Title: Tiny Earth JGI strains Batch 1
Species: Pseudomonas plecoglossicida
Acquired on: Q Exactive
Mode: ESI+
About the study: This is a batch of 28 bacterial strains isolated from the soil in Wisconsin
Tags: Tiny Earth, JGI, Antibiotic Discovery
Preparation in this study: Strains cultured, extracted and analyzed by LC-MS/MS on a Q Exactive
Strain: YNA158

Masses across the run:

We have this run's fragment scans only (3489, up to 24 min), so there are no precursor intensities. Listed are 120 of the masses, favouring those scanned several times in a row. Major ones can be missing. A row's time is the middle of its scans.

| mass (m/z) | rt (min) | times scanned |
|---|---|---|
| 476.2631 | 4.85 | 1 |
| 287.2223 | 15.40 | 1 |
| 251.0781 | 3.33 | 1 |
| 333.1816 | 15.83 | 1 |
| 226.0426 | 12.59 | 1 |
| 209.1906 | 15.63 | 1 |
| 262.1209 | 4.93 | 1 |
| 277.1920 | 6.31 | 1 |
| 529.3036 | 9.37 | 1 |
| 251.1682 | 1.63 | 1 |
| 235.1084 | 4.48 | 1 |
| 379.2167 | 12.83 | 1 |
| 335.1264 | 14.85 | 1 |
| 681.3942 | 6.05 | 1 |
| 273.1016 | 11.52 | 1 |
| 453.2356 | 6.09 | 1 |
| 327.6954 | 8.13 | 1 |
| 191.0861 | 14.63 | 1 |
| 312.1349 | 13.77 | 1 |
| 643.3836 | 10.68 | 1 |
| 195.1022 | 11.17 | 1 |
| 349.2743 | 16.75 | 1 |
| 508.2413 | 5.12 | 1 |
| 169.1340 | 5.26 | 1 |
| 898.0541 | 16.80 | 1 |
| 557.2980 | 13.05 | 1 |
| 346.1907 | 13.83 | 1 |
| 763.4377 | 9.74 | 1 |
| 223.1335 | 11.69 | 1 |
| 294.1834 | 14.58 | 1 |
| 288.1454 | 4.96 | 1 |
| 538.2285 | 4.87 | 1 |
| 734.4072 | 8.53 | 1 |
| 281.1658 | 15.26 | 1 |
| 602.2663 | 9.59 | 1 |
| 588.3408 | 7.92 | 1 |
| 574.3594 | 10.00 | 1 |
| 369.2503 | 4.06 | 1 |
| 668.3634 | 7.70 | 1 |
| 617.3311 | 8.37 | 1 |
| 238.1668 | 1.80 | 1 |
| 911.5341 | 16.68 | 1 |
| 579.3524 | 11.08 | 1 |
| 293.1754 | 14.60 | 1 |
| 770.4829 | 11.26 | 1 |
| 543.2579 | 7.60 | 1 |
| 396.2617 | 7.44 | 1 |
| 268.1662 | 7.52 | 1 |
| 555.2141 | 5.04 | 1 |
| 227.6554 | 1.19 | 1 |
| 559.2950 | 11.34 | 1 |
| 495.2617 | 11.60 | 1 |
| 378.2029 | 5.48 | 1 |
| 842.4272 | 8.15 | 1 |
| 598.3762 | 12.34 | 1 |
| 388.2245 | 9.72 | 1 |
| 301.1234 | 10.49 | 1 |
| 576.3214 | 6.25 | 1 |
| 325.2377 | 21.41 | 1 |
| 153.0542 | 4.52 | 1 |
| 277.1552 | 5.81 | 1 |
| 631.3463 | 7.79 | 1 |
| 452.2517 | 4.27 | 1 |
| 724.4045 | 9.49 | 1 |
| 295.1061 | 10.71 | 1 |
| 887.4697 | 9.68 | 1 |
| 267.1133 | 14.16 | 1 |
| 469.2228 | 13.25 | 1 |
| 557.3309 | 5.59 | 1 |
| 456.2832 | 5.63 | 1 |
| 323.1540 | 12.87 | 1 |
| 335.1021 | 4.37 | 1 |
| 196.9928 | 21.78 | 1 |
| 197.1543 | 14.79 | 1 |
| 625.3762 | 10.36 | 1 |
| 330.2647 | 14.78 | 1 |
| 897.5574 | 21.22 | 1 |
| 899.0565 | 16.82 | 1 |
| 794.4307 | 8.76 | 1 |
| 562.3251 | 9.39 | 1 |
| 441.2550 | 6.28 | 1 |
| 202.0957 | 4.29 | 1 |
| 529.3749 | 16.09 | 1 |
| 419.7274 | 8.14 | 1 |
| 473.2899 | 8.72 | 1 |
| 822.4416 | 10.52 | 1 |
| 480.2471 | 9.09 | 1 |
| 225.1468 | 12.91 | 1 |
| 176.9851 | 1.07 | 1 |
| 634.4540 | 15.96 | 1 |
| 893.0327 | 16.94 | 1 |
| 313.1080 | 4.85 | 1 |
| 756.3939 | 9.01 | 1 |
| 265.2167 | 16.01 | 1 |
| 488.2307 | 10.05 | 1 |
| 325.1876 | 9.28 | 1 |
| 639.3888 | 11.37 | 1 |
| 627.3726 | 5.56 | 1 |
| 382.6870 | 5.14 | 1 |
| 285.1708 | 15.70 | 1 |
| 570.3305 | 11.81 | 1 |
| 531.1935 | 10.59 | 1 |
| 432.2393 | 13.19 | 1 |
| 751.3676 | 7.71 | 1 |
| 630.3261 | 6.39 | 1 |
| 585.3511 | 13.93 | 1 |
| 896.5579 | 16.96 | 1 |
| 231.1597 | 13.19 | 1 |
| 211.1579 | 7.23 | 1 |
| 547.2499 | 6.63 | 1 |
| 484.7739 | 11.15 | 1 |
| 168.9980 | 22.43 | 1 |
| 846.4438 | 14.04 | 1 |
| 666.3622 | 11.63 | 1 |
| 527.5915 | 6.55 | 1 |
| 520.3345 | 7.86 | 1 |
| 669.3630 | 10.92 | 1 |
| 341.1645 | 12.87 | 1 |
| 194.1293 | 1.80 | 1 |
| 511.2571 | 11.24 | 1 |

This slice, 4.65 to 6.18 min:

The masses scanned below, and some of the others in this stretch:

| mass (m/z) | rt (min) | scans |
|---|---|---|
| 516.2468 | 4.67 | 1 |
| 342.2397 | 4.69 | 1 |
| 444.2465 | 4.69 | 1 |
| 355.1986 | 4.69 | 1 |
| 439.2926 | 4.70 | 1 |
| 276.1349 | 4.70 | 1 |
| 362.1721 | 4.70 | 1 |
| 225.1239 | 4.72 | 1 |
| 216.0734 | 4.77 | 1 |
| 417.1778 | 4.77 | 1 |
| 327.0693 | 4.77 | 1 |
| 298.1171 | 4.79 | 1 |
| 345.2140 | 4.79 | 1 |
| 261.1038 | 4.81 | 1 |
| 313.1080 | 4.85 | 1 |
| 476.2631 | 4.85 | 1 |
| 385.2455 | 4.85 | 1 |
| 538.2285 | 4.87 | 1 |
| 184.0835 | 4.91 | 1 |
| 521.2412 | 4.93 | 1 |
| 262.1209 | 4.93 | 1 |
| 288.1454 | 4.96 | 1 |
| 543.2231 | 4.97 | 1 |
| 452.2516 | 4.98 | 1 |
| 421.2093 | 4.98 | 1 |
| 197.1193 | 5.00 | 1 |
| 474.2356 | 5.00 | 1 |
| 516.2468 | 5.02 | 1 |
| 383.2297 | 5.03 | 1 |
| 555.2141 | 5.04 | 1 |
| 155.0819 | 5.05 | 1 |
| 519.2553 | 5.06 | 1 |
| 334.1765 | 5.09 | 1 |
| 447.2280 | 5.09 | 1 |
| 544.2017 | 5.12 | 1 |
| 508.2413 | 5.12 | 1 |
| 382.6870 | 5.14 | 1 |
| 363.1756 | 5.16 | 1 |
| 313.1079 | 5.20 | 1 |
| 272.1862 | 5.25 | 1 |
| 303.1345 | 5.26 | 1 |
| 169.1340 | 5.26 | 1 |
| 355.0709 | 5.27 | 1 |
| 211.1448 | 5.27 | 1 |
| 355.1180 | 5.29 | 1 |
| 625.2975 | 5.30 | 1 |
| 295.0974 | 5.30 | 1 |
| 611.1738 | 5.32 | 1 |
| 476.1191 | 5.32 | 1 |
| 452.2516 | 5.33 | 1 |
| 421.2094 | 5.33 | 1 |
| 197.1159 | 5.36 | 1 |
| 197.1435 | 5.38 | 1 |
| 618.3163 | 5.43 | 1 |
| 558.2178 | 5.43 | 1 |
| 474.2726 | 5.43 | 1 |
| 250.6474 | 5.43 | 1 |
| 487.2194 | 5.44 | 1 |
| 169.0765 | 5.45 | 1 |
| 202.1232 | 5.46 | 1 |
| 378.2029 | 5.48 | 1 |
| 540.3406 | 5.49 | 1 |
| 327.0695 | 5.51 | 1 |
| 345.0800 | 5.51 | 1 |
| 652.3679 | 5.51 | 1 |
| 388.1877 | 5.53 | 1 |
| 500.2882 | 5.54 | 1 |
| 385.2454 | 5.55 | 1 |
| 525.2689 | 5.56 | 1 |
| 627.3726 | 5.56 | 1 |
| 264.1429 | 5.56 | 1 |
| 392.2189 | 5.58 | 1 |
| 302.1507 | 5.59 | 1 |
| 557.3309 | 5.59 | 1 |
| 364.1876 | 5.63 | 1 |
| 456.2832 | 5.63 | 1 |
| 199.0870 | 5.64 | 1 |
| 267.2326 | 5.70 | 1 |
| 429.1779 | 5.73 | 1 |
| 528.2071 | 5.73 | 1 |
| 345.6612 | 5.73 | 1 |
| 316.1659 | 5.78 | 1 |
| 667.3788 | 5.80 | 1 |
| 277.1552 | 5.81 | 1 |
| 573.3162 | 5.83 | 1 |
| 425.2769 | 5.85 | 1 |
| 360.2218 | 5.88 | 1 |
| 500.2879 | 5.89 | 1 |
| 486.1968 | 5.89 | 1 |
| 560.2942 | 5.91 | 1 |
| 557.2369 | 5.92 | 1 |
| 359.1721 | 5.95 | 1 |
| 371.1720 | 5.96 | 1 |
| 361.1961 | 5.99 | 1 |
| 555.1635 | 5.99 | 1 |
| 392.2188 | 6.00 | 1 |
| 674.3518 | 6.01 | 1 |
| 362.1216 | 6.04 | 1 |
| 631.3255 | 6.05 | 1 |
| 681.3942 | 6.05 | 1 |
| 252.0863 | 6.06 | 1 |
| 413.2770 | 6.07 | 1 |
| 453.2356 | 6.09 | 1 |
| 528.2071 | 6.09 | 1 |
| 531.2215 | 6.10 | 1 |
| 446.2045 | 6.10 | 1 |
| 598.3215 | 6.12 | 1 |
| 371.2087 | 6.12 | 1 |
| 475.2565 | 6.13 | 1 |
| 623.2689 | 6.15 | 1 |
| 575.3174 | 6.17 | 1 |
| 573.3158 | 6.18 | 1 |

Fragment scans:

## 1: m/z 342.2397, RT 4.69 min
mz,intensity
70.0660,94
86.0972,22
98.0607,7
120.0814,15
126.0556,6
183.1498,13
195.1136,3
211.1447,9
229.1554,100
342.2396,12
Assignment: Putatively diprotin A (C17H31N3O4, [M+H]+): CCC(C)C(N)C(=O)N1CCCC1C(=O)NC(C(=O)O)C(C)CC Regioisomers cannot be ruled out by MS2. (Carboxylic acids and derivatives).
Peak assignments:
- m/z 70.0660 C4H8N+
- m/z 86.0972 C5H12N+
- m/z 98.0607 C5H8NO+
- m/z 126.0556 C6H8NO2+
- m/z 183.1498 C10H19N2O+
- m/z 211.1447 C11H19N2O2+
- m/z 229.1554 C11H21N2O3+
- m/z 342.2396 precursor

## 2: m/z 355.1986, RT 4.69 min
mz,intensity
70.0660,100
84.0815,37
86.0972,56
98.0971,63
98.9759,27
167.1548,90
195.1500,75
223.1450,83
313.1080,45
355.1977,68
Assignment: Ion C16H27N4O5+, likely [M+H]+ of C16H26N4O5; structure open. Estimated probability 0.93.
Peak assignments:
- m/z 70.0660 C4H8N+
- m/z 84.0815 C5H10N+
- m/z 86.0972 C5H12N+
- m/z 98.0971 C6H12N+
- m/z 167.1548 C10H19N2+
- m/z 195.1500 C11H19N2O+
- m/z 223.1450 C12H19N2O2+
- m/z 355.1977 precursor

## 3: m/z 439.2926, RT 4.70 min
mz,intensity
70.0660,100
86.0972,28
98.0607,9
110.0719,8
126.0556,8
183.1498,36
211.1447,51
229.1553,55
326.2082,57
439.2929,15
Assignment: Ion C22H39N4O5+, likely [M+H]+ of C22H38N4O5; structure open. Estimated probability 0.99. Class: Polypeptides.
Peak assignments:
- m/z 70.0660 C4H8N+
- m/z 86.0972 C5H12N+
- m/z 98.0607 C5H8NO+
- m/z 110.0719 C5H8N3+
- m/z 126.0556 C6H8NO2+
- m/z 183.1498 C10H19N2O+
- m/z 211.1447 C11H19N2O2+
- m/z 229.1553 C11H21N2O3+
- m/z 326.2082 C16H28N3O4+
- m/z 439.2929 precursor
Ranked candidates for C22H38N4O5 [M+H]+:
- 0.04 CC(C)CC(N)C(=O)N1CCCC1C(=O)N1CCCC1C(=O)NC(CC(C)C)C(=O)O
- 0.04 CCC(C)C(NC(=O)C1CCCN1C(=O)C1CCCN1C(=O)C(N)CC(C)C)C(=O)O (in silico)
- 0.03 CCC(C)C(N)C(=O)N1CCCC1C(=O)N1CCCC1C(=O)NC(C(=O)O)C(C)CC (in silico)
- 0.03 CCC(C)C(N)C(=O)N1CCCC1C(=O)N1CCCC1C(=O)NC(CC(C)C)C(=O)O (in silico)
- 0.86 none of these

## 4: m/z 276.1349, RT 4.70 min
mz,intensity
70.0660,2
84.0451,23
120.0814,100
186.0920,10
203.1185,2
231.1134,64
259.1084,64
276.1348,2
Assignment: Ion formula C14H18N3O3+; adduct and structure open. Estimated probability 1.00. Class: Carboxylic acids and derivatives.
Peak assignments:
- m/z 84.0451 C4H6NO+
- m/z 120.0814 C8H10N+
- m/z 186.0920 C12H12NO+ (loss of C2H6N2O2)
- m/z 231.1134 C13H15N2O2+ (loss of CH3NO)
- m/z 259.1084 C14H15N2O3+ (loss of NH3)
- m/z 276.1348 precursor

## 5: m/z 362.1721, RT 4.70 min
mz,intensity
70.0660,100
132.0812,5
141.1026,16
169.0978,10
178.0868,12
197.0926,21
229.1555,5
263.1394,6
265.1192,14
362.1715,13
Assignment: Ion C18H24N3O5+, likely [M+H]+ of C18H23N3O5; structure open. Estimated probability 0.94. Class: Carboxylic acids and derivatives.
Peak assignments:
- m/z 70.0660 C4H8N+
- m/z 132.0812 C9H10N+
- m/z 141.1026 C7H13N2O+
- m/z 169.0978 C8H13N2O2+
- m/z 178.0868 C10H12NO2+
- m/z 197.0926 C9H13N2O3+
- m/z 263.1394 C14H19N2O3+ (loss of C4H5NO2)
- m/z 265.1192 C13H17N2O4+ (loss of C5H7NO)
- m/z 362.1715 precursor

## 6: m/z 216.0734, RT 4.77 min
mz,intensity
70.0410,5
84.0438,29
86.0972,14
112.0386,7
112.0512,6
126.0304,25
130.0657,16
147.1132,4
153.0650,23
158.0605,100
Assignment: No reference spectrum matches. No formula scored well. By mass alone: 112.0512 C4H6N3O+.

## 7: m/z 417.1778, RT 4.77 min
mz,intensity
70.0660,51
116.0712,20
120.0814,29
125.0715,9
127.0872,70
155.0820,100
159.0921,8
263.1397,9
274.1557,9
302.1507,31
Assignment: Best ion formula, uncertain: C20H25N4O6+. The call may need more than this one scan. Estimated probability 0.65.
Peak assignments:
- m/z 70.0660 C4H8N+
- m/z 116.0712 C5H10NO2+
- m/z 120.0814 C8H10N+
- m/z 125.0715 C6H9N2O+
- m/z 127.0872 C6H11N2O+
- m/z 155.0820 C7H11N2O2+
- m/z 159.0921 C10H11N2+
- m/z 263.1397 C14H19N2O3+
- m/z 274.1557 C15H20N3O2+
- m/z 302.1507 C16H20N3O3+
Ranked candidates for C20H24N4O6 [M+H]+:
- 0.30 O=C(O)CC(NC(=O)C(Cc1c[nH]c2ccccc12)NC(=O)C1CCCN1)C(=O)O
- 0.70 none of these

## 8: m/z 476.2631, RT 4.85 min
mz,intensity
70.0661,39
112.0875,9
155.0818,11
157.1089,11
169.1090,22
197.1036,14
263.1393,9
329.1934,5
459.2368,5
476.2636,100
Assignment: Ion C22H34N7O5+, likely [M+H]+ of C22H33N7O5; structure open. Estimated probability 0.98.
Peak assignments:
- m/z 70.0661 C4H8N+
- m/z 112.0875 C5H10N3+
- m/z 155.0818 C7H11N2O2+
- m/z 157.1089 C6H13N4O+
- m/z 169.1090 C7H13N4O+
- m/z 197.1036 C8H13N4O2+
- m/z 263.1393 C14H19N2O3+
- m/z 329.1934 C13H25N6O4+
- m/z 459.2368 C22H31N6O5+ (loss of NH3)
- m/z 476.2636 precursor
Ranked candidates for C22H33N7O5 [M+H]+:
- 0.16 N=C(N)NCCCC(N)C(=O)NCC(=O)N1CCCC1C(=O)NC(Cc1ccccc1)C(=O)O (in silico)
- 0.84 none of these

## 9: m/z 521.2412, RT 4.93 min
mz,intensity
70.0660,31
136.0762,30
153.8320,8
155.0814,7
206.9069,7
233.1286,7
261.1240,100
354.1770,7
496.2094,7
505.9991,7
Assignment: Ion formula C28H33N4O6+; adduct and structure open. Estimated probability 1.00. Class: Carboxylic acids and derivatives.
Peak assignments:
- m/z 70.0660 C4H8N+
- m/z 136.0762 C8H10NO+
- m/z 155.0814 C7H11N2O2+
- m/z 233.1286 C13H17N2O2+
- m/z 261.1240 C14H17N2O3+

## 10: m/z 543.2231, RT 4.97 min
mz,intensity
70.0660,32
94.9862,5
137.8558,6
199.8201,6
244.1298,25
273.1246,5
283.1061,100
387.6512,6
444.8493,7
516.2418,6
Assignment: Ion formula C28H32N4NaO6+; adduct and structure open. This ion alone may not settle the call. Estimated probability 0.98.
Peak assignments:
- m/z 70.0660 C4H8N+
- m/z 244.1298 C10H18N3O4+
- m/z 273.1246 C15H17N2O3+
- m/z 283.1061 C14H16N2NaO3+

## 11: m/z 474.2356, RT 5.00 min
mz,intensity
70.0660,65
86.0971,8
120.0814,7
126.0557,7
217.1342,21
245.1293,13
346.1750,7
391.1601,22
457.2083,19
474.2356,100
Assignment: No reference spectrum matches. No formula scored well. Neutral losses: NH3 to 457.2083. By mass alone: 126.0557 C6H8NO2+, 120.0814 C8H10N+, 86.0971 C5H12N+.

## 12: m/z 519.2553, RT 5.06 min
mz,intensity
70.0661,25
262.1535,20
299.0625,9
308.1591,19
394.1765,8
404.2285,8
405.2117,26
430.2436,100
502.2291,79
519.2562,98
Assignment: Ion C22H36N6NaO7+, likely [M+Na]+ of C22H36N6O7; structure open. Estimated probability 0.95. Class: Polypeptides.
Peak assignments:
- m/z 70.0661 C4H8N+
- m/z 262.1535 C12H21N3NaO2+
- m/z 299.0625 C10H11N4O7+
- m/z 308.1591 C13H23N3NaO4+
- m/z 404.2285 C18H31N5NaO4+
- m/z 430.2436 C20H33N5NaO4+ (loss of C2H3NO3)
- m/z 502.2291 C22H33N5NaO7+ (loss of NH3)
- m/z 519.2562 precursor
Ranked candidates for C22H36N6O7 [M+Na]+:
- 0.08 CCC(C)C(NC(=O)C1CCCN1C(=O)CN)C(=O)N1CCCC1C(=O)NC(CC(N)=O)C(=O)O
- 0.03 CC(C)CC(NC(=O)C1CCCN1C(=O)CN)C(=O)N1CCCC1C(=O)NC(CC(N)=O)C(=O)O (in silico)
- 0.89 none of these

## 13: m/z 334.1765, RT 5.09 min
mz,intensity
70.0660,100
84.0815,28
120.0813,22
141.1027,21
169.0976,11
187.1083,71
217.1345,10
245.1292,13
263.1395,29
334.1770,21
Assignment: [M+H]+ of C17H23N3O4; probably Phe-Pro-Ala, CC(NC(=O)C1CCCN1C(=O)C(N)Cc1ccccc1)C(=O)O or a near isomer. Estimated probability 0.74. Class: Polypeptides.
Peak assignments:
- m/z 70.0660 C4H8N+
- m/z 84.0815 C5H10N+
- m/z 120.0813 C8H10N+
- m/z 141.1027 C7H13N2O+
- m/z 169.0976 C8H13N2O2+
- m/z 187.1083 C8H15N2O3+
- m/z 217.1345 C13H17N2O+
- m/z 245.1292 C14H17N2O2+ (loss of C3H7NO2)
- m/z 263.1395 C14H19N2O3+ (loss of C3H5NO)
- m/z 334.1770 precursor

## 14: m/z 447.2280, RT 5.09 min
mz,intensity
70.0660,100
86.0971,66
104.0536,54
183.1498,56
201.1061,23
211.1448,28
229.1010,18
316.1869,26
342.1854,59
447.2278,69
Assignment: Ion C19H35N4O6S+, likely [M+H]+ of C19H34N4O6S; structure open. Estimated probability 0.98.
Peak assignments:
- m/z 70.0660 C4H8N+
- m/z 86.0971 C5H12N+
- m/z 104.0536 C4H10NS+
- m/z 183.1498 C10H19N2O+
- m/z 201.1061 C9H17N2OS+
- m/z 211.1448 C11H19N2O2+
- m/z 316.1869 C14H26N3O5+
- m/z 342.1854 C16H28N3O3S+
- m/z 447.2278 precursor
Ranked candidates for C19H34N4O6S [M+H]+:
- 0.08 CCC(C)C(NC(=O)C1CCCN1C(=O)C(N)CCSC)C(=O)NC(CO)C(=O)O (in silico)
- 0.06 CSCCC(N)C(=O)N1CCCC1C(=O)NC(CC(C)C)C(=O)NC(CO)C(=O)O (in silico)
- 0.86 none of these

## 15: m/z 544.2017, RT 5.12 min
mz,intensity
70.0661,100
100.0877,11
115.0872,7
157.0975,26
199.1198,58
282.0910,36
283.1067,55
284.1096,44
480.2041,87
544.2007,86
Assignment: Ion C21H34N7O6S2+, likely [M+H]+ of C21H33N7O6S2; structure open. Estimated probability 0.77.
Peak assignments:
- m/z 70.0661 C4H8N+
- m/z 100.0877 C4H10N3+
- m/z 115.0872 C5H11N2O+
- m/z 157.0975 C7H13N2O2+
- m/z 199.1198 C8H15N4O2+
- m/z 480.2041 C20H30N7O5S+ (loss of CH4OS)
- m/z 544.2007 precursor
Ranked candidates for C21H33N7O6S2 [M+H]+:
- 0.19 CC(=O)NC(CCCN=C(N)N)C(=O)N1CCCC1c1nc(C(=O)NC(CCS(C)=O)C(=O)O)cs1 (in silico)
- 0.81 none of these

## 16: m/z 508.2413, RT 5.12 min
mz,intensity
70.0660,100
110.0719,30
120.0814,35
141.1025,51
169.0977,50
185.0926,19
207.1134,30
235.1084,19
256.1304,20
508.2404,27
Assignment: Ion C23H34N5O8+, likely [M+H]+ of C23H33N5O8; structure open. Estimated probability 0.96. Class: Polypeptides.
Peak assignments:
- m/z 70.0660 C4H8N+
- m/z 110.0719 C5H8N3+
- m/z 120.0814 C8H10N+
- m/z 141.1025 C7H13N2O+
- m/z 169.0977 C8H13N2O2+
- m/z 185.0926 C8H13N2O3+
- m/z 207.1134 C11H15N2O2+
- m/z 235.1084 C12H15N2O3+
- m/z 256.1304 C11H18N3O4+
- m/z 508.2404 precursor
Ranked candidates for C23H33N5O8 [M+H]+:
- 0.20 CC(N)C(=O)N1CCCC1C(=O)NC(CO)C(=O)NC(Cc1ccccc1)C(=O)NC(CO)C(=O)O (in silico)
- 0.80 none of these

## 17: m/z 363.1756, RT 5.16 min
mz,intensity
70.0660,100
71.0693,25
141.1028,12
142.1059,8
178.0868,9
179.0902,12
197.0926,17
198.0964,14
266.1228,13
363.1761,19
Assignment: Best ion formula, uncertain: C18H24N3O5+. The selected precursor is its M+1 isotope peak. Estimated probability 0.60.

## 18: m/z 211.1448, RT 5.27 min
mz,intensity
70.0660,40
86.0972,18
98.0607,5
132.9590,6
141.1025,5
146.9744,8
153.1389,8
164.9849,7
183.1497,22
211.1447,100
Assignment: [M+H]+ of C11H18N2O2; a weak lead is Cyclo(proline-leucine), CC(C)CC1NC(=O)C2CCCN2C1=O or something close to it. Estimated probability 0.58. Class: Carboxylic acids and derivatives.
Peak assignments:
- m/z 70.0660 C4H8N+
- m/z 86.0972 C5H12N+
- m/z 98.0607 C5H8NO+
- m/z 141.1025 C7H13N2O+ (loss of C4H6O)
- m/z 153.1389 C9H17N2+ (loss of C2H2O2)
- m/z 183.1497 C10H19N2O+ (loss of CO)
- m/z 211.1447 precursor

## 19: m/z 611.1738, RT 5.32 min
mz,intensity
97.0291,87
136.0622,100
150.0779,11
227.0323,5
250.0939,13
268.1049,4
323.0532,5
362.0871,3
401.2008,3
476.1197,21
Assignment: Ion C21H28N10O10P+, likely [M+H]+ of C21H27N10O10P; structure open. Estimated probability 0.97. Class: Purine nucleotides.
Peak assignments:
- m/z 97.0291 C5H5O2+
- m/z 136.0622 C5H6N5+
- m/z 150.0779 C6H8N5+

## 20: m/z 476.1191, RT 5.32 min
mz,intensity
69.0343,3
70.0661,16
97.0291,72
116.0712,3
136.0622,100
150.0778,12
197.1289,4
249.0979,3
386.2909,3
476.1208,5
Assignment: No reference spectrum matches. Ranked ion formulas (unconfirmed): C16H23N5O10P+ 0.36; C21H19N5NaO7+ 0.10. By mass alone: 150.0778 C6H8N5+, 136.0622 C5H6N5+, 97.0291 C5H5O2+. Possible markers: 136.0622 (protonated adenine).

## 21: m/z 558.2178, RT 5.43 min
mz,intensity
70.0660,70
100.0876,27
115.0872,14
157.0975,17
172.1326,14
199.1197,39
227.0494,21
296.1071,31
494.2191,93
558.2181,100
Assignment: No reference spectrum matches. No formula scored well. By mass alone: 157.0975 C7H13N2O2+, 115.0872 C5H11N2O+, 100.0876 C4H10N3+.

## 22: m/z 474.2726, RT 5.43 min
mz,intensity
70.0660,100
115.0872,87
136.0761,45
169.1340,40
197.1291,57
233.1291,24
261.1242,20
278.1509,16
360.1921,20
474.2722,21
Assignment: Ion C24H36N5O5+, likely [M+H]+ of C24H35N5O5; structure open. Estimated probability 0.99.
Peak assignments:
- m/z 70.0660 C4H8N+
- m/z 115.0872 C5H11N2O+
- m/z 136.0761 C8H10NO+
- m/z 169.1340 C9H17N2O+
- m/z 197.1291 C10H17N2O2+
- m/z 233.1291 C13H17N2O2+
- m/z 261.1242 C14H17N2O3+
- m/z 278.1509 C14H20N3O3+
- m/z 360.1921 C19H26N3O4+
- m/z 474.2722 precursor
Ranked candidates for C24H35N5O5 [M+H]+:
- 0.06 CC(C)C(N)C(=O)N1CCCC1C(=O)NC(Cc1ccc(O)cc1)C(=O)N1CCCC1C(N)=O (in silico)
- 0.04 CC(C)C(NC(=O)C1CCCN1C(=O)C(N)Cc1ccc(O)cc1)C(=O)N1CCCC1C(N)=O
- 0.90 none of these

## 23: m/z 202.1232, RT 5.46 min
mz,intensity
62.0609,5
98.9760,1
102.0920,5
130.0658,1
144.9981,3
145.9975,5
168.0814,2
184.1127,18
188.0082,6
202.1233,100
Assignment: Ion formula C13H16NO+; adduct and structure open. Estimated probability 0.92.
Peak assignments:
- m/z 62.0609 C2H8NO+
- m/z 102.0920 C5H12NO+
- m/z 168.0814 C12H10N+
- m/z 184.1127 C13H14N+ (loss of H2O)
- m/z 202.1233 precursor
Ranked candidates for C13H15NO [M+H]+:
- 0.11 8-methyl-2,3,4,9-tetrahydro-1H-carbazol-1-ol, Cc1cccc2c3c([nH]c12)C(O)CCC3
- 0.03 6-methyl-2,3,4,9-tetrahydro-1H-carbazol-1-ol, Cc1ccc2[nH]c3c(c2c1)CCCC3O
- 0.86 none of these

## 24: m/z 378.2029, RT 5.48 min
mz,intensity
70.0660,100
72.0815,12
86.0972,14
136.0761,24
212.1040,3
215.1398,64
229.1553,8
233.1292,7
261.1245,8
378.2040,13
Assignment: [M+H]+ of C19H27N3O5; a weak lead is Tyr-Pro-Val, CC(C)C(NC(=O)C1CCCN1C(=O)C(N)Cc1ccc(O)cc1)C(=O)O or something close to it. Estimated probability 0.69. Class: Carboxylic acids and derivatives.
Peak assignments:
- m/z 70.0660 C4H8N+
- m/z 72.0815 C4H10N+
- m/z 86.0972 C5H12N+
- m/z 136.0761 C8H10NO+
- m/z 215.1398 C10H19N2O3+
- m/z 229.1553 C11H21N2O3+
- m/z 233.1292 C13H17N2O2+
- m/z 261.1245 C14H17N2O3+
- m/z 378.2040 precursor

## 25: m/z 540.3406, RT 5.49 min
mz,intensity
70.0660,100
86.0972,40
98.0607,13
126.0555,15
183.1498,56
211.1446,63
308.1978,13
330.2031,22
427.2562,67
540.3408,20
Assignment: Ion C26H46N5O7+, likely [M+H]+ of C26H45N5O7; structure open. Estimated probability 0.99. Class: Polypeptides.
Peak assignments:
- m/z 70.0660 C4H8N+
- m/z 86.0972 C5H12N+
- m/z 98.0607 C5H8NO+
- m/z 126.0555 C6H8NO2+
- m/z 183.1498 C10H19N2O+
- m/z 211.1446 C11H19N2O2+
- m/z 308.1978 C16H26N3O3+
- m/z 330.2031 C15H28N3O5+
- m/z 427.2562 C20H35N4O6+
- m/z 540.3408 precursor
Ranked candidates for C26H45N5O7 [M+H]+:
- 0.08 CCC(C)C(N)C(=O)N1CCCC1C(=O)N1CCCC1C(=O)NC(CC(C)C)C(=O)NC(C(=O)O)C(C)O
- 0.05 CCC(C)C(N)C(=O)N1CCCC1C(=O)N1CCCC1C(=O)NC(C(=O)NC(C(=O)O)C(C)O)C(C)CC (in silico)
- 0.87 none of these

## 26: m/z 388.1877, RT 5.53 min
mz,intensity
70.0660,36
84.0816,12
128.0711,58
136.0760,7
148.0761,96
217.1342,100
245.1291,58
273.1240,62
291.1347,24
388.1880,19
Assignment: Best ion formula, uncertain: C20H26N3O5+. Estimated probability 0.79. Class: Carboxylic acids and derivatives.
Peak assignments:
- m/z 70.0660 C4H8N+
- m/z 84.0816 C5H10N+
- m/z 128.0711 C6H10NO2+
- m/z 136.0760 C8H10NO+
- m/z 148.0761 C9H10NO+
- m/z 217.1342 C13H17N2O+
- m/z 245.1291 C14H17N2O2+
- m/z 273.1240 C15H17N2O3+
- m/z 291.1347 C15H19N2O4+ (loss of C5H7NO)
- m/z 388.1880 precursor

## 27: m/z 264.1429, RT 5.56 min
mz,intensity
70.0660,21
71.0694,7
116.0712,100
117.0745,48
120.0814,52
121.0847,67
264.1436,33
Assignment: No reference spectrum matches. No formula scored well. By mass alone: 120.0814 C8H10N+, 116.0712 C5H10NO2+. Possible markers: 120.0814 (phenylalanine immonium).

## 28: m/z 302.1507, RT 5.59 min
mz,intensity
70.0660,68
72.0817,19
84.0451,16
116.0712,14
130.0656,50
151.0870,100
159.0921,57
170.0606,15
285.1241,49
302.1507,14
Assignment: [M+H]+ of C16H19N3O3; probably trp-pro, NC(Cc1c[nH]c2ccccc12)C(=O)N1CCCC1C(=O)O or a near isomer. Estimated probability 0.85. Class: Carboxylic acids and derivatives.
Peak assignments:
- m/z 70.0660 C4H8N+
- m/z 72.0817 C4H10N+
- m/z 84.0451 C4H6NO+
- m/z 116.0712 C5H10NO2+
- m/z 130.0656 C9H8N+
- m/z 151.0870 C8H11N2O+
- m/z 159.0921 C10H11N2+
- m/z 170.0606 C11H8NO+
- m/z 285.1241 C16H17N2O3+ (loss of NH3)
- m/z 302.1507 precursor
Ranked candidates for C16H19N3O3 [M+H]+:
- 0.35 trp-pro, NC(Cc1c[nH]c2ccccc12)C(=O)N1CCCC1C(=O)O
- 0.65 none of these

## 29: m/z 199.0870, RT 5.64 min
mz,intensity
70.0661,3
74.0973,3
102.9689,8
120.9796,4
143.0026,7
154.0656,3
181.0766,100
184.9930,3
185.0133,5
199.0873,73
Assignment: Ion C12H11N2O+, likely [M+H]+ of C12H10N2O; structure open. Estimated probability 0.97.
Peak assignments:
- m/z 181.0766 C12H9N2+ (loss of H2O)
- m/z 199.0873 precursor

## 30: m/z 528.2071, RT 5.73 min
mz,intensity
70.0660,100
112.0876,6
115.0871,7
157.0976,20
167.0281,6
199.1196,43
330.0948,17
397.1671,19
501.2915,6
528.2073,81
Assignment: [M+H]+ of C21H33N7O5S2; a weak lead is Pseudotetratide A, CSCCC(NC(=O)c1csc(C2CCCN2C(=O)C(CCCNC(=N)N)NC(C)=O)n1)C(=O)O or something close to it. Estimated probability 0.51.
Peak assignments:
- m/z 70.0660 C4H8N+
- m/z 112.0876 C5H10N3+
- m/z 115.0871 C5H11N2O+
- m/z 157.0976 C7H13N2O2+
- m/z 167.0281 C7H7N2OS+
- m/z 199.1196 C8H15N4O2+
- m/z 330.0948 C13H20N3O3S2+
- m/z 397.1671 C16H25N6O4S+
- m/z 528.2073 precursor
Ranked candidates for C21H33N7O5S2 [M+H]+:
- 0.42 Pseudotetratide A, CSCCC(NC(=O)c1csc(C2CCCN2C(=O)C(CCCNC(=N)N)NC(C)=O)n1)C(=O)O
- 0.58 none of these

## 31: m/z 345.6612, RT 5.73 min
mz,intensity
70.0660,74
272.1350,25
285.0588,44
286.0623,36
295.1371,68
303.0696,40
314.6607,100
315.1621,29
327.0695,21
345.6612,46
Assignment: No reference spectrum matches. No formula scored well.

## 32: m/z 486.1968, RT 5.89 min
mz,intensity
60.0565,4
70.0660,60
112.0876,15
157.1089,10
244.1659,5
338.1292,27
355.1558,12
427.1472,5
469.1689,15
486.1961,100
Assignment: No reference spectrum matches. No formula scored well. By mass alone: 157.1089 C6H13N4O+, 112.0876 C5H10N3+.

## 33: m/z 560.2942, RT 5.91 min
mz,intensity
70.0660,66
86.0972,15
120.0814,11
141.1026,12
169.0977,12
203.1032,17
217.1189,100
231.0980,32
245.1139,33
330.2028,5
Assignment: Ion C24H42N5O10+, likely [M+H]+ of C24H41N5O10; structure open. Estimated probability 0.93. Class: Polypeptides.
Peak assignments:
- m/z 70.0660 C4H8N+
- m/z 86.0972 C5H12N+
- m/z 120.0814 C8H10N+
- m/z 141.1026 C7H13N2O+
- m/z 169.0977 C8H13N2O2+
- m/z 203.1032 C8H15N2O4+
- m/z 217.1189 C9H17N2O4+
- m/z 231.0980 C9H15N2O5+
- m/z 245.1139 C10H17N2O5+
- m/z 330.2028 C15H28N3O5+
Ranked candidates for C24H41N5O10 [M+H]+:
- 0.09 CCC(C)C(NC(=O)C(CCC(=O)O)NC(=O)C(N)C(C)O)C(=O)N1CCCC1C(=O)NC(C(=O)O)C(C)O (in silico)
- 0.05 CC(C)CC(NC(=O)C(CCC(=O)O)NC(=O)C(N)C(C)O)C(=O)N1CCCC1C(=O)NC(C(=O)O)C(C)O (in silico)
- 0.86 none of these

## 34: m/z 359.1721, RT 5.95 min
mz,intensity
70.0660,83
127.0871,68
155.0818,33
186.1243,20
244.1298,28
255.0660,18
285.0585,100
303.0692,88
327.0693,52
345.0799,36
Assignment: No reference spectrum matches. No formula scored well. By mass alone: 155.0818 C7H11N2O2+, 127.0871 C6H11N2O+.

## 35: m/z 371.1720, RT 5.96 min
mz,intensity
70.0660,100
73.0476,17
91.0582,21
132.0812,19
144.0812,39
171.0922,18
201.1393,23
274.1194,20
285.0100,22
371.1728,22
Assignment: Ion C19H23N4O4+, likely [M+H]+ of C19H22N4O4; structure open. Estimated probability 0.78. Class: Carboxylic acids and derivatives.
Peak assignments:
- m/z 70.0660 C4H8N+
- m/z 132.0812 C9H10N+
- m/z 144.0812 C10H10N+
- m/z 171.0922 C11H11N2+
- m/z 201.1393 C13H17N2+
- m/z 274.1194 C14H16N3O3+ (loss of C5H7NO)
- m/z 371.1728 precursor

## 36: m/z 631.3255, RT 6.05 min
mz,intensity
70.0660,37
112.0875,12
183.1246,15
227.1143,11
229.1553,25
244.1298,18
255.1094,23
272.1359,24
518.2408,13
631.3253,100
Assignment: Ion C26H47N8O8S+, likely [M+H]+ of C26H46N8O8S; structure open. Estimated probability 0.92.
Peak assignments:
- m/z 70.0660 C4H8N+
- m/z 112.0875 C5H10N3+
- m/z 183.1246 C8H15N4O+
- m/z 229.1553 C11H21N2O3+
- m/z 244.1298 C10H18N3O4+
- m/z 255.1094 C10H15N4O4+
- m/z 518.2408 C20H36N7O7S+
- m/z 631.3253 precursor
Ranked candidates for C26H46N8O8S [M+H]+:
- 0.11 CSCCC(NC(=O)C(CC(=O)O)NC(=O)C(N)CCCNC(=N)N)C(=O)N1CCCC1C(=O)NC(CC(C)C)C(=O)O (in silico)
- 0.89 none of these

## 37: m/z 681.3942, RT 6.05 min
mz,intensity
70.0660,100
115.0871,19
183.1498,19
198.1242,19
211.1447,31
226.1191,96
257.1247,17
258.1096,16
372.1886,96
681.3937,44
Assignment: Best ion formula, uncertain: C31H53N8O9+. This ion alone may not settle the call. Estimated probability 0.80.
Peak assignments:
- m/z 70.0660 C4H8N+
- m/z 115.0871 C5H11N2O+
- m/z 183.1498 C10H19N2O+
- m/z 198.1242 C9H16N3O2+
- m/z 211.1447 C11H19N2O2+
- m/z 226.1191 C10H16N3O3+
- m/z 258.1096 C10H16N3O5+
- m/z 372.1886 C15H26N5O6+
- m/z 681.3937 precursor

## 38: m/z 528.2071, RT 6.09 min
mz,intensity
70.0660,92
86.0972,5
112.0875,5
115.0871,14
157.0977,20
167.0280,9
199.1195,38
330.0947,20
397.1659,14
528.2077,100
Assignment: [M+H]+ of C21H33N7O5S2; a weak lead is Pseudotetratide A, CSCCC(NC(=O)c1csc(C2CCCN2C(=O)C(CCCNC(=N)N)NC(C)=O)n1)C(=O)O or something close to it. Estimated probability 0.51. Class: Carboxylic acids and derivatives.
Peak assignments:
- m/z 70.0660 C4H8N+
- m/z 86.0972 C5H12N+
- m/z 112.0875 C5H10N3+
- m/z 115.0871 C5H11N2O+
- m/z 157.0977 C7H13N2O2+
- m/z 167.0280 C7H7N2OS+
- m/z 199.1195 C8H15N4O2+
- m/z 330.0947 C13H20N3O3S2+
- m/z 397.1659 C16H25N6O4S+
- m/z 528.2077 precursor
Ranked candidates for C21H33N7O5S2 [M+H]+:
- 0.42 Pseudotetratide A, CSCCC(NC(=O)c1csc(C2CCCN2C(=O)C(CCCNC(=N)N)NC(C)=O)n1)C(=O)O
- 0.58 none of these

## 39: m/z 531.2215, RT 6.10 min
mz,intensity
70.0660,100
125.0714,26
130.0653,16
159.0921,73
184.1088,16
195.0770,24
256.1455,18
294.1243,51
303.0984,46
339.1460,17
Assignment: Ion C24H31N6O8+, likely [M+H]+ of C24H30N6O8; structure open. Estimated probability 0.99. Class: Polypeptides.
Peak assignments:
- m/z 70.0660 C4H8N+
- m/z 125.0714 C6H9N2O+
- m/z 130.0653 C9H8N+
- m/z 159.0921 C10H11N2+
- m/z 184.1088 C8H14N3O2+
- m/z 195.0770 C9H11N2O3+
- m/z 256.1455 C15H18N3O+
- m/z 294.1243 C17H16N3O2+
- m/z 303.0984 C15H15N2O5+
Ranked candidates for C24H30N6O8 [M+H]+:
- 0.22 NC(=O)CC(N)C(=O)N1CCCC1C(=O)NC(Cc1c[nH]c2ccccc12)C(=O)NC(CC(=O)O)C(=O)O (in silico)
- 0.78 none of these

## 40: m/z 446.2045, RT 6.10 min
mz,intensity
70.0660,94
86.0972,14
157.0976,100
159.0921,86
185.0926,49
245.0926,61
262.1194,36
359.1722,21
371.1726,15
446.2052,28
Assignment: Ion C21H28N5O6+, likely [M+H]+ of C21H27N5O6; structure open. Estimated probability 1.00. Class: Polypeptides.
Peak assignments:
- m/z 70.0660 C4H8N+
- m/z 86.0972 C5H12N+
- m/z 157.0976 C7H13N2O2+
- m/z 159.0921 C10H11N2+
- m/z 185.0926 C8H13N2O3+
- m/z 245.0926 C13H13N2O3+
- m/z 262.1194 C13H16N3O3+
- m/z 359.1722 C18H23N4O4+ (loss of C3H5NO2)
- m/z 371.1726 C19H23N4O4+ (loss of C2H5NO2)
- m/z 446.2052 precursor
Ranked candidates for C21H27N5O6 [M+H]+:
- 0.25 NC(CO)C(=O)N1CCCC1C(=O)NC(Cc1c[nH]c2ccccc12)C(=O)NCC(=O)O (in silico)
- 0.75 none of these

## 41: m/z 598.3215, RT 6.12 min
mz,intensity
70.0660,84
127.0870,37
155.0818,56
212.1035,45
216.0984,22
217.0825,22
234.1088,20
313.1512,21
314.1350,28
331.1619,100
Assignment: Best ion formula, uncertain: C26H44N7O9+. Estimated probability 0.51.
Peak assignments:
- m/z 70.0660 C4H8N+
- m/z 127.0870 C6H11N2O+
- m/z 155.0818 C7H11N2O2+
- m/z 212.1035 C9H14N3O3+
- m/z 216.0984 C8H14N3O4+
- m/z 217.0825 C8H13N2O5+
- m/z 234.1088 C8H16N3O5+
- m/z 314.1350 C13H20N3O6+
- m/z 331.1619 C13H23N4O6+

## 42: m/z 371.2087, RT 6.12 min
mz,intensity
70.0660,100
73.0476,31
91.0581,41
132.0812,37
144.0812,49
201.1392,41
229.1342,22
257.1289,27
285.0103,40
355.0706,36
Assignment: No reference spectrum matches. No formula scored well. By mass alone: 144.0812 C10H10N+, 132.0812 C9H10N+.

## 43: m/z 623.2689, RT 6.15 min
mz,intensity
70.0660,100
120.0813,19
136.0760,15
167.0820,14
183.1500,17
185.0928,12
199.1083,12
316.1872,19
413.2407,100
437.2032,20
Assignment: Ion C27H39N6O11+, likely [M+H]+ of C27H38N6O11; structure open. Estimated probability 0.89. Class: Polypeptides. A better scan would help confirm this.
Peak assignments:
- m/z 70.0660 C4H8N+
- m/z 120.0813 C8H10N+
- m/z 136.0760 C8H10NO+
- m/z 167.0820 C8H11N2O2+
- m/z 183.1500 C10H19N2O+
- m/z 185.0928 C8H13N2O3+
- m/z 199.1083 C9H15N2O3+
- m/z 316.1872 C14H26N3O5+
- m/z 437.2032 C19H33O11+

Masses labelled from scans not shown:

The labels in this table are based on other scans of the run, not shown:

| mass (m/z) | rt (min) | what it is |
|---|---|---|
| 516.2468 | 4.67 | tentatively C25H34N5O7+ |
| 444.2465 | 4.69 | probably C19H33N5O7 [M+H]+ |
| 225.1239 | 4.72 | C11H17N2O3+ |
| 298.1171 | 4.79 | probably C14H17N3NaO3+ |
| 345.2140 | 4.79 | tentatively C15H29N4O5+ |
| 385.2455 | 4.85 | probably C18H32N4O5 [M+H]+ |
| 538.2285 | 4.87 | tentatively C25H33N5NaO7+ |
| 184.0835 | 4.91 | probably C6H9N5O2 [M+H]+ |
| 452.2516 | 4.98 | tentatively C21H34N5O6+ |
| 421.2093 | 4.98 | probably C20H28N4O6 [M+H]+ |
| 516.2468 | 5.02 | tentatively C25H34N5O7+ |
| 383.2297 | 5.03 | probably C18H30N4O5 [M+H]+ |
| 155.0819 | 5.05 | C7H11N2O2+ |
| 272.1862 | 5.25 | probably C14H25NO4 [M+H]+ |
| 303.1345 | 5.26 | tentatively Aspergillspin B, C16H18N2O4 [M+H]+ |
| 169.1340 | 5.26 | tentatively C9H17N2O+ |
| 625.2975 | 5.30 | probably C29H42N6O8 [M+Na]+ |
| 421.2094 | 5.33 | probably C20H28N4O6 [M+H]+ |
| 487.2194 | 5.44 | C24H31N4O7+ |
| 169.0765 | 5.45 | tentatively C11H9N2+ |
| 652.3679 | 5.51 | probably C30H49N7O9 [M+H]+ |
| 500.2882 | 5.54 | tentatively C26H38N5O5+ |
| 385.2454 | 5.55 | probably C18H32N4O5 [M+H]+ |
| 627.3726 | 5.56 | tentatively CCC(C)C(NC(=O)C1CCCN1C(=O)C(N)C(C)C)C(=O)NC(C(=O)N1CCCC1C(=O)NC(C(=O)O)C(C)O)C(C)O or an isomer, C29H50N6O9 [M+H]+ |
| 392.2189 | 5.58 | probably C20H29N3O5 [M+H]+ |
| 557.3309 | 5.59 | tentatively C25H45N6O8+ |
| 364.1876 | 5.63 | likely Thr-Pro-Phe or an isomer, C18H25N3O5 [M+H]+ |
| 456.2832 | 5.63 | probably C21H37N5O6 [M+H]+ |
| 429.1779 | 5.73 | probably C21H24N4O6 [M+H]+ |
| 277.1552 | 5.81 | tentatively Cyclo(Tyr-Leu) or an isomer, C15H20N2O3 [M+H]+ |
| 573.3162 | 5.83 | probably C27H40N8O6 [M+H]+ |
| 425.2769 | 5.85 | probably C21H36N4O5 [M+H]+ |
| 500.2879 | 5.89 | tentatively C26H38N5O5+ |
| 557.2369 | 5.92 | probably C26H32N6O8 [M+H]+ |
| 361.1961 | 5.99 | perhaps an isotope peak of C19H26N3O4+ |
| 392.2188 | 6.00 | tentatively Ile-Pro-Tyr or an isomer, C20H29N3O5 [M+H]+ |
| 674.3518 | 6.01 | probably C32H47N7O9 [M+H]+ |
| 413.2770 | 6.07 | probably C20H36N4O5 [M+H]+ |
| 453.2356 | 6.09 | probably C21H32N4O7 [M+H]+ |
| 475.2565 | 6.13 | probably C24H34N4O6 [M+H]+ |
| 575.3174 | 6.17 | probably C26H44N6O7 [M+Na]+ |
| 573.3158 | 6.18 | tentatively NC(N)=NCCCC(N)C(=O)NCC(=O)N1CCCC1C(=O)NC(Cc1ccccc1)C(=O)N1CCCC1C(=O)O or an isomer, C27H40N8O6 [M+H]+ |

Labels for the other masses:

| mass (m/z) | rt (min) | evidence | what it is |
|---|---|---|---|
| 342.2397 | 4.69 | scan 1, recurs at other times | putatively diprotin A or an isomer, C17H31N3O4 [M+H]+ (perhaps background, or a peak's tail) |
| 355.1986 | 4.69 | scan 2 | probably C16H26N4O5 [M+H]+ |
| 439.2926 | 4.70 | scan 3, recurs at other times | probably C22H38N4O5 [M+H]+ (perhaps background, or a peak's tail) |
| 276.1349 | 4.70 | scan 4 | C14H18N3O3+ |
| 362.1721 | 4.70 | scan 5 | probably C18H23N3O5 [M+H]+ |
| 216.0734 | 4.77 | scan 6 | unlabelled |
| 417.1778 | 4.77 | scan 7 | tentatively C20H25N4O6+ |
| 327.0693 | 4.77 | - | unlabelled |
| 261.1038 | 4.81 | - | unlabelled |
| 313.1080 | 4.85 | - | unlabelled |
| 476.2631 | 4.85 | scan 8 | probably C22H33N7O5 [M+H]+ |
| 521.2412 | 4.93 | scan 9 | C28H33N4O6+ |
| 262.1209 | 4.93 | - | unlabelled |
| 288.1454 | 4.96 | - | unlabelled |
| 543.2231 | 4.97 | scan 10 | probably C28H32N4NaO6+ |
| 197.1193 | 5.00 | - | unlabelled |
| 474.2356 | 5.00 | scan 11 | unlabelled |
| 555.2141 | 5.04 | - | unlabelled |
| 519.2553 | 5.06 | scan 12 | probably C22H36N6O7 [M+Na]+ |
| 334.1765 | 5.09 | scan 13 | likely Phe-Pro-Ala or an isomer, C17H23N3O4 [M+H]+ |
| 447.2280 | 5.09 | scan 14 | probably C19H34N4O6S [M+H]+ |
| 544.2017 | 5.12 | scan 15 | probably C21H33N7O6S2 [M+H]+ |
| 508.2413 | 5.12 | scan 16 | probably C23H33N5O8 [M+H]+ |
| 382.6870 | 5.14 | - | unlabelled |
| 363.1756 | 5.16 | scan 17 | perhaps an isotope peak of C18H24N3O5+ |
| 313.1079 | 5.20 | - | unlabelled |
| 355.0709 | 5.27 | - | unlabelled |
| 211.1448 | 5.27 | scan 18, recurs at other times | tentatively Cyclo(proline-leucine) or an isomer, C11H18N2O2 [M+H]+ (perhaps background, or a peak's tail) |
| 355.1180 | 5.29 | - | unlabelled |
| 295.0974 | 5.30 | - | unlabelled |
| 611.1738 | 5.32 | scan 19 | probably C21H27N10O10P [M+H]+ |
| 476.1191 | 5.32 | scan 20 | unlabelled |
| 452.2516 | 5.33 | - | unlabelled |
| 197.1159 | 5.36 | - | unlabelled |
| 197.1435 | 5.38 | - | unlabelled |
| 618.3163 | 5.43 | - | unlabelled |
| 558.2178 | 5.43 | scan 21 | unlabelled |
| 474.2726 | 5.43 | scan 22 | probably C24H35N5O5 [M+H]+ |
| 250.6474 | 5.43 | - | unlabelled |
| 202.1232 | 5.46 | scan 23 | C13H16NO+ |
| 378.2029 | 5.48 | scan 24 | tentatively Tyr-Pro-Val or an isomer, C19H27N3O5 [M+H]+ |
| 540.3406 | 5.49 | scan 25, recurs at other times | probably C26H45N5O7 [M+H]+ (perhaps background, or a peak's tail) |
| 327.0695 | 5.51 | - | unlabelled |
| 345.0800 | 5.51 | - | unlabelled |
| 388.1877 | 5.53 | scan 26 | tentatively C20H26N3O5+ |
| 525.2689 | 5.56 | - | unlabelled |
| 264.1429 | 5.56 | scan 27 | unlabelled |
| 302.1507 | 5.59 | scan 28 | likely trp-pro or an isomer, C16H19N3O3 [M+H]+ |
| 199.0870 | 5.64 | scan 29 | probably C12H10N2O [M+H]+ |
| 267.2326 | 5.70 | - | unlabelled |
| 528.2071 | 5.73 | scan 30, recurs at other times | tentatively Pseudotetratide A or an isomer, C21H33N7O5S2 [M+H]+ (perhaps background, or a peak's tail) |
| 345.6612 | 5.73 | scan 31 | unlabelled |
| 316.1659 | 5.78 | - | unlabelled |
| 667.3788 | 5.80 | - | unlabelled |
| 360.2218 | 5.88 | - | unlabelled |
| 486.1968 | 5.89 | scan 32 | unlabelled |
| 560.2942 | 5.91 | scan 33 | probably C24H41N5O10 [M+H]+ |
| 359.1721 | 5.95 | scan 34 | unlabelled |
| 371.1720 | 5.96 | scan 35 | probably C19H22N4O4 [M+H]+ |
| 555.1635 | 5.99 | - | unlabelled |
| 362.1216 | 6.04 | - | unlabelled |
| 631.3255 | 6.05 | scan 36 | probably C26H46N8O8S [M+H]+ |
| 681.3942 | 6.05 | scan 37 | tentatively C31H53N8O9+ |
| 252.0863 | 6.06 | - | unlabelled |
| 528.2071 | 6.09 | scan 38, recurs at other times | tentatively Pseudotetratide A or an isomer, C21H33N7O5S2 [M+H]+ (perhaps background, or a peak's tail) |
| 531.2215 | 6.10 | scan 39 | probably C24H30N6O8 [M+H]+ |
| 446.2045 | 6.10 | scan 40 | probably C21H27N5O6 [M+H]+ |
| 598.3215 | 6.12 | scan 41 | tentatively C26H44N7O9+ |
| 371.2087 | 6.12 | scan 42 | unlabelled |
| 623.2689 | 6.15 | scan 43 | probably C27H38N6O11 [M+H]+ |